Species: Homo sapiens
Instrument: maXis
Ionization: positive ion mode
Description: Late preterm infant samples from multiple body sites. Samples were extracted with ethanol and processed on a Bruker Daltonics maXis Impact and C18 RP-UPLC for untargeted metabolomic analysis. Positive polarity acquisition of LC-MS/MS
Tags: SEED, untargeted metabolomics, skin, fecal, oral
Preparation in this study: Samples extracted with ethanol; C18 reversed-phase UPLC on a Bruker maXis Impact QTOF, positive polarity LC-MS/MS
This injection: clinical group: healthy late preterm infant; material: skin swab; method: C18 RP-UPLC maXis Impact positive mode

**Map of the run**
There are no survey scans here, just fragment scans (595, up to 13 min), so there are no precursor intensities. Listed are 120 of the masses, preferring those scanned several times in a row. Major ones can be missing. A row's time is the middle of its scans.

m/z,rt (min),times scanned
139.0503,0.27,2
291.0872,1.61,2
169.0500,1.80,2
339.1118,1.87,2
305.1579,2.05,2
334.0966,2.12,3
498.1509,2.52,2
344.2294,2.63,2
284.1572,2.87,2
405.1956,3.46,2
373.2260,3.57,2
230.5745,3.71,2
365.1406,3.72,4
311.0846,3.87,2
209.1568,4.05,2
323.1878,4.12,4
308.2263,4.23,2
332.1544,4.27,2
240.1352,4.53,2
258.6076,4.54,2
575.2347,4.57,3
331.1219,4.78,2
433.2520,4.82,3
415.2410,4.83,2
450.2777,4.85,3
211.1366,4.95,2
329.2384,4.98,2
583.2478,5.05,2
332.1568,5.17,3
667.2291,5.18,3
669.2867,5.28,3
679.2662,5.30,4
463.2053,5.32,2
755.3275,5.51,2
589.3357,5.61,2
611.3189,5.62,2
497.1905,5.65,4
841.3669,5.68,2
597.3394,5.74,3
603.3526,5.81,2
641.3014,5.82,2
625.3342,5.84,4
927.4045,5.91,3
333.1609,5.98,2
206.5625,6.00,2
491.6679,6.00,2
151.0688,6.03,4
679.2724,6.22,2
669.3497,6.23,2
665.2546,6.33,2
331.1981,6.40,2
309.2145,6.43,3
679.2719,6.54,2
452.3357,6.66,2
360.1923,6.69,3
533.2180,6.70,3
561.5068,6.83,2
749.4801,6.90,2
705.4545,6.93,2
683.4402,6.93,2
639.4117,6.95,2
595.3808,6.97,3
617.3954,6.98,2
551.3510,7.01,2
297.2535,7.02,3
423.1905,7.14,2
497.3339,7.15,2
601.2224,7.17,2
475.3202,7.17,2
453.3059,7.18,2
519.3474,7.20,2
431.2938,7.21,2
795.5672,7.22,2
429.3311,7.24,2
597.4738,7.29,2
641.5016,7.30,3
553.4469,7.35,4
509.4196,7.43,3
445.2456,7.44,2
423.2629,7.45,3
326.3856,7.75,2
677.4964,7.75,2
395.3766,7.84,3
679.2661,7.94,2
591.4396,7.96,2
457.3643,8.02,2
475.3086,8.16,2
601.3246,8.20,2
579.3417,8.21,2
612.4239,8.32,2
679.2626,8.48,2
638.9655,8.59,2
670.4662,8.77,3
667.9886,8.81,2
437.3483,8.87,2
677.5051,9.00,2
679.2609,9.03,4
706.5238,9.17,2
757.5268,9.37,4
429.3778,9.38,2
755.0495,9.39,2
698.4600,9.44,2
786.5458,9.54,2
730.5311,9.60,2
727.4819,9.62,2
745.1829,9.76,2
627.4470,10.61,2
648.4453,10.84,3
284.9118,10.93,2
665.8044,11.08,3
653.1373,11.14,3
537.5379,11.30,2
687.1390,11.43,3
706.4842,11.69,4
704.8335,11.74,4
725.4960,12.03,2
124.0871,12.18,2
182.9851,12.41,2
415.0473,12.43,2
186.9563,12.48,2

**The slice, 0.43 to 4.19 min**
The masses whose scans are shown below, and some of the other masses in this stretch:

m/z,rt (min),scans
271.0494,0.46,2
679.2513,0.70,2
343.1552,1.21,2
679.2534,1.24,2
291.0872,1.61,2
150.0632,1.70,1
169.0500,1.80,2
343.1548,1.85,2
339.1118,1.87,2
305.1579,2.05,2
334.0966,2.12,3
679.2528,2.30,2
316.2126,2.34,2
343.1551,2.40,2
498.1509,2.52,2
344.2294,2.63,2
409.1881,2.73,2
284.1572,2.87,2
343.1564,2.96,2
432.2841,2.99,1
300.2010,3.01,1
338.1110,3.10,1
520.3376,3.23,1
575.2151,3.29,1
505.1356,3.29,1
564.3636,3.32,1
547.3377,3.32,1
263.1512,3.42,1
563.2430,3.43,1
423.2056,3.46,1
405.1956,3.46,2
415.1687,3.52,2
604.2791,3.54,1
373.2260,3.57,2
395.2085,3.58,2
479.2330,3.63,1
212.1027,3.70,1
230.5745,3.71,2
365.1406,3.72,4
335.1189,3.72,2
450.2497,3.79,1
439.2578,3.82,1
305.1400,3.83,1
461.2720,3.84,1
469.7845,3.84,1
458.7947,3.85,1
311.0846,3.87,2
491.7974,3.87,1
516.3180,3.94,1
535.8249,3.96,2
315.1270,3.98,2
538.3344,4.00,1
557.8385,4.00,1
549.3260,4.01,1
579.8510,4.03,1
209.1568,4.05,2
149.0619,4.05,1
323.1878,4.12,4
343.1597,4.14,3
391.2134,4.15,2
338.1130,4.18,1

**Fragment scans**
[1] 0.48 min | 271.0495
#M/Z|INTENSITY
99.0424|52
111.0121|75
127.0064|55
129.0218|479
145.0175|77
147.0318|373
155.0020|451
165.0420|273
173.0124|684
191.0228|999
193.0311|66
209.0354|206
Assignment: Likely metal adduct ion.

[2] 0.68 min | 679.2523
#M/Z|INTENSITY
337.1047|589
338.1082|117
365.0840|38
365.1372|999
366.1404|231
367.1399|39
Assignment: Candidate ion formulas, none certain: C40H39O10+ 0.13. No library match.

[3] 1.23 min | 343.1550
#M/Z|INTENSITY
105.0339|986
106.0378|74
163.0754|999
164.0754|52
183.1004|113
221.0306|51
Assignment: [M+H]+ of C20H22O5; best candidate, uncertain: Di(propylene glycol) dibenzoate, CC(COCC(C)OC(=O)c1ccccc1)OC(=O)c1ccccc1. Class: Benzene and substituted derivatives.
Possible structures for C20H22O5 [M+H]+ (probability):
Di(propylene glycol) dibenzoate, CC(COCC(C)OC(=O)c1ccccc1)OC(=O)c1ccccc1 0.60
2-(2-benzoyloxypropoxy)propyl benzoate, CC(COC(=O)c1ccccc1)OCC(C)OC(=O)c1ccccc1 0.11
3-(3-benzoyloxypropoxy)propyl benzoate, O=C(OCCCOCCCOC(=O)c1ccccc1)c1ccccc1 0.10
2-(1-benzoyloxypropan-2-yloxy)propyl benzoate, CC(COC(=O)c1ccccc1)OC(C)COC(=O)c1ccccc1 0.09
other 0.10
Peaks:
105.0339: C7H5O+
163.0754: C10H11O2+
183.1004: C10H15O3+

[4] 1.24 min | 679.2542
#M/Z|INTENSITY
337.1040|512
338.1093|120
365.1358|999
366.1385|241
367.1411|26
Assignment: Candidate ion formulas, none certain: C40H39O10+ 0.14. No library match.

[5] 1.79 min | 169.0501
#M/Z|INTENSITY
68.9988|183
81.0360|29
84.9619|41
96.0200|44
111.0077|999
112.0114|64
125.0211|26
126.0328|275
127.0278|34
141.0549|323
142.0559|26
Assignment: [M+H]+ of C8H8O4; best candidate, uncertain: 2,6-Dimethoxyquinone, COC1=CC(=O)C=C(OC)C1=O. Class: Organooxygen compounds.
Possible structures for C8H8O4 [M+H]+ (probability):
2,6-Dimethoxyquinone, COC1=CC(=O)C=C(OC)C1=O 0.60
2,5-Dimethoxy-1,4-benzoquinone, COC1=CC(=O)C(OC)=CC1=O 0.14
4,5-dimethoxycyclohexa-3,5-diene-1,2-dione, COC1=CC(=O)C(=O)C=C1OC 0.05
3,5-dimethoxycyclohexa-3,5-diene-1,2-dione, COC1=CC(=O)C(=O)C(OC)=C1 0.04
other 0.17
Peaks:
68.9988: C3HO2+
111.0077: C5H3O3+ loss of C3H6O
141.0549: C7H9O3+ loss of CO

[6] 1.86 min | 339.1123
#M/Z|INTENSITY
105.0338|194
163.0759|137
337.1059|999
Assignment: [M+Na]+ of C18H18O5, probably Diethylene glycol dibenzoate, O=C(OCCOCCOC(=O)c1ccccc1)c1ccccc1. What was isolated is the M+2 isotope of that ion.

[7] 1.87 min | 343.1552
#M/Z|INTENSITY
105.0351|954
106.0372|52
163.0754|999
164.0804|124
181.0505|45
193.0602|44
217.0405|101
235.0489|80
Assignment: [M+H]+ of C20H22O5; best candidate, uncertain: Di(propylene glycol) dibenzoate, CC(COCC(C)OC(=O)c1ccccc1)OC(=O)c1ccccc1. Class: Benzene and substituted derivatives.
Possible structures for C20H22O5 [M+H]+ (probability):
Di(propylene glycol) dibenzoate, CC(COCC(C)OC(=O)c1ccccc1)OC(=O)c1ccccc1 0.60
2-(2-benzoyloxypropoxy)propyl benzoate, CC(COC(=O)c1ccccc1)OCC(C)OC(=O)c1ccccc1 0.11
3-(3-benzoyloxypropoxy)propyl benzoate, O=C(OCCCOCCCOC(=O)c1ccccc1)c1ccccc1 0.10
2-(1-benzoyloxypropan-2-yloxy)propyl benzoate, CC(COC(=O)c1ccccc1)OC(C)COC(=O)c1ccccc1 0.09
other 0.10
Peaks:
105.0351: C7H5O+
163.0754: C10H11O2+
181.0505: C9H9O4+

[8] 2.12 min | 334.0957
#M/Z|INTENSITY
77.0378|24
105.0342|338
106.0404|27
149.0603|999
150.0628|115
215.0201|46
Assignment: Candidate ion formulas, none certain: C15H17N3O4P+ 0.10. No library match.

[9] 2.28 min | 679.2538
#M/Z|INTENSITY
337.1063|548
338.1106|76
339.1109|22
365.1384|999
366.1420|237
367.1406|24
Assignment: Candidate ion formulas, none certain: C40H39O10+ 0.16. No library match.

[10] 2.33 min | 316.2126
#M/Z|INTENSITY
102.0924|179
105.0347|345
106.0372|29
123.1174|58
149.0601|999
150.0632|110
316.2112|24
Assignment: Likely formula C16H29NO5 ([M+H]+, ion C16H30NO5+). A better scan would help confirm this.
Possible structures for C16H29NO5 [M+H]+ (probability):
COC(=O)CCC(=O)OCCN1C(C)(C)CC(O)CC1(C)C 0.09
CC1(C)CC(OC(=O)CCCC(=O)O)CC(C)(C)N1CCO (in silico) 0.03
other 0.88
Peaks:
102.0924: C5H12NO+
105.0347: C7H5O+
123.1174: C9H15+
149.0601: C9H9O2+
316.2112: C16H30NO5+ (precursor)

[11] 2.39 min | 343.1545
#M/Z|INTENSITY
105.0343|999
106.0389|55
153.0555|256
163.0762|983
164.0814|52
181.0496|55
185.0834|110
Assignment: [M+H]+ of C20H22O5; best candidate, uncertain: Di(propylene glycol) dibenzoate, CC(COCC(C)OC(=O)c1ccccc1)OC(=O)c1ccccc1. Class: Benzene and substituted derivatives.
Possible structures for C20H22O5 [M+H]+ (probability):
Di(propylene glycol) dibenzoate, CC(COCC(C)OC(=O)c1ccccc1)OC(=O)c1ccccc1 0.59
2-(2-benzoyloxypropoxy)propyl benzoate, CC(COC(=O)c1ccccc1)OCC(C)OC(=O)c1ccccc1 0.11
3-(3-benzoyloxypropoxy)propyl benzoate, O=C(OCCCOCCCOC(=O)c1ccccc1)c1ccccc1 0.10
2-(1-benzoyloxypropan-2-yloxy)propyl benzoate, CC(COC(=O)c1ccccc1)OC(C)COC(=O)c1ccccc1 0.09
other 0.11
Peaks:
105.0343: C7H5O+
153.0555: C8H9O3+
163.0762: C10H11O2+
181.0496: C9H9O4+
185.0834: C9H13O4+

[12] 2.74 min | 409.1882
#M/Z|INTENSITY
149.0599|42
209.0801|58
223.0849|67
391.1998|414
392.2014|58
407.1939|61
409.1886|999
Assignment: Best ion formula, uncertain: C19H30NaO8+. A better scan would help confirm this.

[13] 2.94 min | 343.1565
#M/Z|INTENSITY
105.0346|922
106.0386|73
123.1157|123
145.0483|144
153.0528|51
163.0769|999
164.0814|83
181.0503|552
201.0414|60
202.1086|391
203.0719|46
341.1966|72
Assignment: Tentatively Di(propylene glycol) dibenzoate, CC(COCC(C)OC(=O)c1ccccc1)OC(=O)c1ccccc1 or a related isomer (C20H22O5, [M+H]+). A better scan would help confirm this.
Possible structures for C20H22O5 [M+H]+ (probability):
Di(propylene glycol) dibenzoate, CC(COCC(C)OC(=O)c1ccccc1)OC(=O)c1ccccc1 0.28
2-(2-benzoyloxypropoxy)propyl benzoate, CC(COC(=O)c1ccccc1)OCC(C)OC(=O)c1ccccc1 0.17
3-(3-benzoyloxypropoxy)propyl benzoate, O=C(OCCCOCCCOC(=O)c1ccccc1)c1ccccc1 0.09
other 0.46
Peaks:
105.0346: C7H5O+
123.1157: C9H15+
145.0483: C6H9O4+
163.0769: C10H11O2+
181.0503: C9H9O4+
203.0719: C12H11O3+

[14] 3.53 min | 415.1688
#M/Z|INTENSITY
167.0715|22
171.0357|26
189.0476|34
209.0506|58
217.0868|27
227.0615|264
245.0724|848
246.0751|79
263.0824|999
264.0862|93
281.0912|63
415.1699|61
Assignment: Candidate ion formulas, none certain: C22H27N2O4S+ 0.48. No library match.

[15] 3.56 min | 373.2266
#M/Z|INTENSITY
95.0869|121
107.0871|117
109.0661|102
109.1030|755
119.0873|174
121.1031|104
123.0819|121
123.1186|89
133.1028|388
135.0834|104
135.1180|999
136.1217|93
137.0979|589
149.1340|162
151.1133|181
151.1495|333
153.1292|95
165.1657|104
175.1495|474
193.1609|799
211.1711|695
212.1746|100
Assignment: Tentatively CC1=C(CCC(C)OC2OC(CO)C(O)C(O)C2O)C(C)(C)CC(=O)C1 or a related isomer (C19H32O7, [M+H]+). A better scan would help confirm this.
Possible structures for C19H32O7 [M+H]+ (probability):
CC1=C(CCC(C)OC2OC(CO)C(O)C(O)C2O)C(C)(C)CC(=O)C1 0.45
other 0.55
Peaks:
95.0869: C7H11+
107.0871: C8H11+
109.0661: C7H9O+
109.1030: C8H13+
119.0873: C9H11+
121.1031: C9H13+
123.0819: C8H11O+
123.1186: C9H15+
133.1028: C10H13+
135.1180: C10H15+
137.0979: C9H13O+
149.1340: C11H17+
151.1133: C10H15O+
151.1495: C11H19+
153.1292: C10H17O+
165.1657: C12H21+
175.1495: C13H19+
193.1609: C13H21O+
211.1711: C13H23O2+

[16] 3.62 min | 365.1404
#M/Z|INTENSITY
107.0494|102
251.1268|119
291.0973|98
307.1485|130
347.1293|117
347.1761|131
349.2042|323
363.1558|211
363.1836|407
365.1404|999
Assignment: Best ion formula, uncertain: C20H22NaO5+. A better scan would help confirm this.

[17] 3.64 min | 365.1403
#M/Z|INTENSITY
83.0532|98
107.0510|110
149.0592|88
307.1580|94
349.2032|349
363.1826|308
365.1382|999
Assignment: Best ion formula, uncertain: C20H22NaO5+. A better scan would help confirm this.

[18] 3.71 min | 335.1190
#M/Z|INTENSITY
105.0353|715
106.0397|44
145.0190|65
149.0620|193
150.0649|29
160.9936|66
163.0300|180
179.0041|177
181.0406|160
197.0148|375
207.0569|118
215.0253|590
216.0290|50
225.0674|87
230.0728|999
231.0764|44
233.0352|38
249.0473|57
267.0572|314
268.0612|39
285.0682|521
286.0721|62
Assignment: Losses from the precursor: C5H8 to 267.0572. Candidate ion formulas, none certain: C15H19N4O3S+ 0.17. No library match.

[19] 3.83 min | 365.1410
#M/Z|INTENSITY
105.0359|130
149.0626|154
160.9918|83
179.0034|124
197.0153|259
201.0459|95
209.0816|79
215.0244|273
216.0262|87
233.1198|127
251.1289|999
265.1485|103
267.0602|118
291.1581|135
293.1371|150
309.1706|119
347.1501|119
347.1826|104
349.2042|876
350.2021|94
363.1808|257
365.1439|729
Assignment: Best ion formula, uncertain: C20H22NaO5+. A better scan would help confirm this.

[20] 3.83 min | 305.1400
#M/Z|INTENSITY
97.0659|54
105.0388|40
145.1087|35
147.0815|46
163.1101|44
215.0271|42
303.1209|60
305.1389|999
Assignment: Best ion formula, uncertain: C15H22NaO5+. A better scan would help confirm this.

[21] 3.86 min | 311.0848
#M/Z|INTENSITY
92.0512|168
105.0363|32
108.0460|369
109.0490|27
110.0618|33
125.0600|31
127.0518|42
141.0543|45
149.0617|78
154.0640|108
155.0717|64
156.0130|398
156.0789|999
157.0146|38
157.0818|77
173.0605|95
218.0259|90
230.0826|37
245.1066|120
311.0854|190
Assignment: [M+H]+ of C12H14N4O4S; best candidate, uncertain: Sulfadimethoxine, COc1cc(NS(=O)(=O)c2ccc(N)cc2)nc(OC)n1. A better scan would help confirm this.
Possible structures for C12H14N4O4S [M+H]+ (probability):
Sulfadimethoxine, COc1cc(NS(=O)(=O)c2ccc(N)cc2)nc(OC)n1 0.58
sulphamoprine, COc1cc(OC)nc(NS(=O)(=O)c2ccc(N)cc2)n1 0.07
Sulfadoxine, COc1ncnc(NS(=O)(=O)c2ccc(N)cc2)c1OC 0.04
other 0.31
Peaks:
108.0460: C6H6NO+
127.0518: C5H7N2O2+
141.0543: C7H9O3+
155.0717: C8H11O3+
156.0130: C6H6NO2S+
245.1066: C12H13N4O2+ loss of H2O2S

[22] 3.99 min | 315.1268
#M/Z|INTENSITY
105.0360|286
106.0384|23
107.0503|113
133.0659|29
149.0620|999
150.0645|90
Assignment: The ion is C18H19O5+. A better scan would help confirm this. Some main peaks are unassigned, so the spectrum may be mixed.

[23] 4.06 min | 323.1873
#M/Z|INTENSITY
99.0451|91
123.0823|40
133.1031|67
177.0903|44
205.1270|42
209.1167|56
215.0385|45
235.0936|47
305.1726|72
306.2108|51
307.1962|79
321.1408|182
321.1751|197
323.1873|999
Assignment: Best ion formula, uncertain: C18H27O5+. A better scan would help confirm this.

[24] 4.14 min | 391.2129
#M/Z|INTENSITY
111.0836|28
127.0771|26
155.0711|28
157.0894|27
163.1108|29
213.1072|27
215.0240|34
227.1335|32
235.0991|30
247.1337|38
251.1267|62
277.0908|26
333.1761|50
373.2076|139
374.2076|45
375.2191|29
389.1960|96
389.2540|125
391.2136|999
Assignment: Best ion formula, uncertain: C22H31O6+. A better scan would help confirm this.

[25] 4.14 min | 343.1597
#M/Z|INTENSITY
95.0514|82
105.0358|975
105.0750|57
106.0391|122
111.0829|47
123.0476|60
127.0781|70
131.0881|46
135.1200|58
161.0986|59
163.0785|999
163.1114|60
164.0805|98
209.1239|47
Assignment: Best ion formula, uncertain: C18H20FN4O2+. A better scan would help confirm this.
Peaks:
95.0514: C3H8FO2+
105.0358: C4H6FO2+
131.0881: C7H12FO+
161.0986: C8H14FO2+

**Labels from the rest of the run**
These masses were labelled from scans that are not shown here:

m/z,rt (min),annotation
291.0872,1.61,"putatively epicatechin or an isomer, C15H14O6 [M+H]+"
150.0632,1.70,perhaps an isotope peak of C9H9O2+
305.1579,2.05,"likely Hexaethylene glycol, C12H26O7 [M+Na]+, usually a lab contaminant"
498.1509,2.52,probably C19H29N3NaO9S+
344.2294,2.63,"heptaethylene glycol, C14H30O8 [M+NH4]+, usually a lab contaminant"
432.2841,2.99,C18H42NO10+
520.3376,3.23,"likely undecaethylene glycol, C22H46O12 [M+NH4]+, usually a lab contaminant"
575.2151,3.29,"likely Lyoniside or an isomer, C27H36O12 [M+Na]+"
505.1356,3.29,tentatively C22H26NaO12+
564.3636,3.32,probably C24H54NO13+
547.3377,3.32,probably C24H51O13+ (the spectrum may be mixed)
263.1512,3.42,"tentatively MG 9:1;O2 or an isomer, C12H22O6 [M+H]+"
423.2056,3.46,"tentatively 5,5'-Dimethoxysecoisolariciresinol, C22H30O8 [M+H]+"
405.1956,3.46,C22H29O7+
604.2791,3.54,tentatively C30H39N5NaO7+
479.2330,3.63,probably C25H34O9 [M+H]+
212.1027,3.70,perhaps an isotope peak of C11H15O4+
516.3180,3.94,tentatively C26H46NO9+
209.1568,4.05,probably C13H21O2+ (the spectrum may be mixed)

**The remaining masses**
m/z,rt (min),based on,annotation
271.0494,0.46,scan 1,probably a metal adduct ion
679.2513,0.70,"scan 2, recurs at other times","unassigned (perhaps background, or a peak's tail)"
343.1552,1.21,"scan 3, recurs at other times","tentatively Di(propylene glycol) dibenzoate, C20H22O5 [M+H]+, usually a lab contaminant (perhaps background, or a peak's tail)"
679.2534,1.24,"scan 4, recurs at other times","unassigned (perhaps background, or a peak's tail)"
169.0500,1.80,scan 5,"tentatively 2,6-Dimethoxyquinone, C8H8O4 [M+H]+"
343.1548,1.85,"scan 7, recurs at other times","tentatively Di(propylene glycol) dibenzoate, C20H22O5 [M+H]+, usually a lab contaminant (perhaps background, or a peak's tail)"
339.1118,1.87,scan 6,perhaps an isotope peak of C18H18NaO5+
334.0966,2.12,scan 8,unassigned
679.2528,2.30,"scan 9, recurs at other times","unassigned (perhaps background, or a peak's tail)"
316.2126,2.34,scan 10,probably C16H29NO5 [M+H]+
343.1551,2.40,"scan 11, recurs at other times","tentatively Di(propylene glycol) dibenzoate, C20H22O5 [M+H]+, usually a lab contaminant (perhaps background, or a peak's tail)"
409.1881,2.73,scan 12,tentatively C19H30NaO8+
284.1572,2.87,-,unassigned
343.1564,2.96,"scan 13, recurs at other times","tentatively Di(propylene glycol) dibenzoate or an isomer, C20H22O5 [M+H]+, usually a lab contaminant (perhaps background, or a peak's tail)"
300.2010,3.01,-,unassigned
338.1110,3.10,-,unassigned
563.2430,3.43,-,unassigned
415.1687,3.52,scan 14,unassigned
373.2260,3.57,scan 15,"tentatively CC1=C(CCC(C)OC2OC(CO)C(O)C(O)C2O)C(C)(C)CC(=O)C1 or an isomer, C19H32O7 [M+H]+"
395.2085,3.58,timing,probably [M+Na]+ of the molecule that gives 373.2260 (C19H32O7)
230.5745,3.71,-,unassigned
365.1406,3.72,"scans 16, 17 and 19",tentatively C20H22NaO5+
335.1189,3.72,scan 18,unassigned
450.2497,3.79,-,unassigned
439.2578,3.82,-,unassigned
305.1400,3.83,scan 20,tentatively C15H22NaO5+
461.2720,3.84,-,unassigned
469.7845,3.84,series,"likely a PEG-type polymer or detergent, in a series 44.026 Da apart in neutral mass"
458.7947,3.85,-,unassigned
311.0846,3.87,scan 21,"tentatively Sulfadimethoxine, C12H14N4O4S [M+H]+, often an added standard"
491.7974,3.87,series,"likely a PEG-type polymer or detergent, in a series 44.026 Da apart in neutral mass"
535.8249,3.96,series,"likely a PEG-type polymer or detergent, in a series 44.026 Da apart in neutral mass"
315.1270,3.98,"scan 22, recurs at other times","probably C18H19O5+ (the spectrum may be mixed) (perhaps background, or a peak's tail)"
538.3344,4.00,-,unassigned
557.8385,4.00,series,"likely a PEG-type polymer or detergent, in a series 44.026 Da apart in neutral mass"
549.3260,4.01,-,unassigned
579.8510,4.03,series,"likely a PEG-type polymer or detergent, in a series 44.026 Da apart in neutral mass"
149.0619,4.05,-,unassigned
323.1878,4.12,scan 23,tentatively C18H27O5+
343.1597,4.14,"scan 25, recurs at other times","tentatively C18H20FN4O2+ (perhaps background, or a peak's tail)"
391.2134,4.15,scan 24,tentatively C22H31O6+
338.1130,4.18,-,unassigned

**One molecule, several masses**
- At 3.57 min, 2 masses probably come from one molecule, tentatively CC1=C(CCC(C)OC2OC(CO)C(O)C(O)C2O)C(C)(C)CC(=O)C1 or an isomer (C19H32O7): 373.2260 [M+H]+ and 395.2085 [M+Na]+.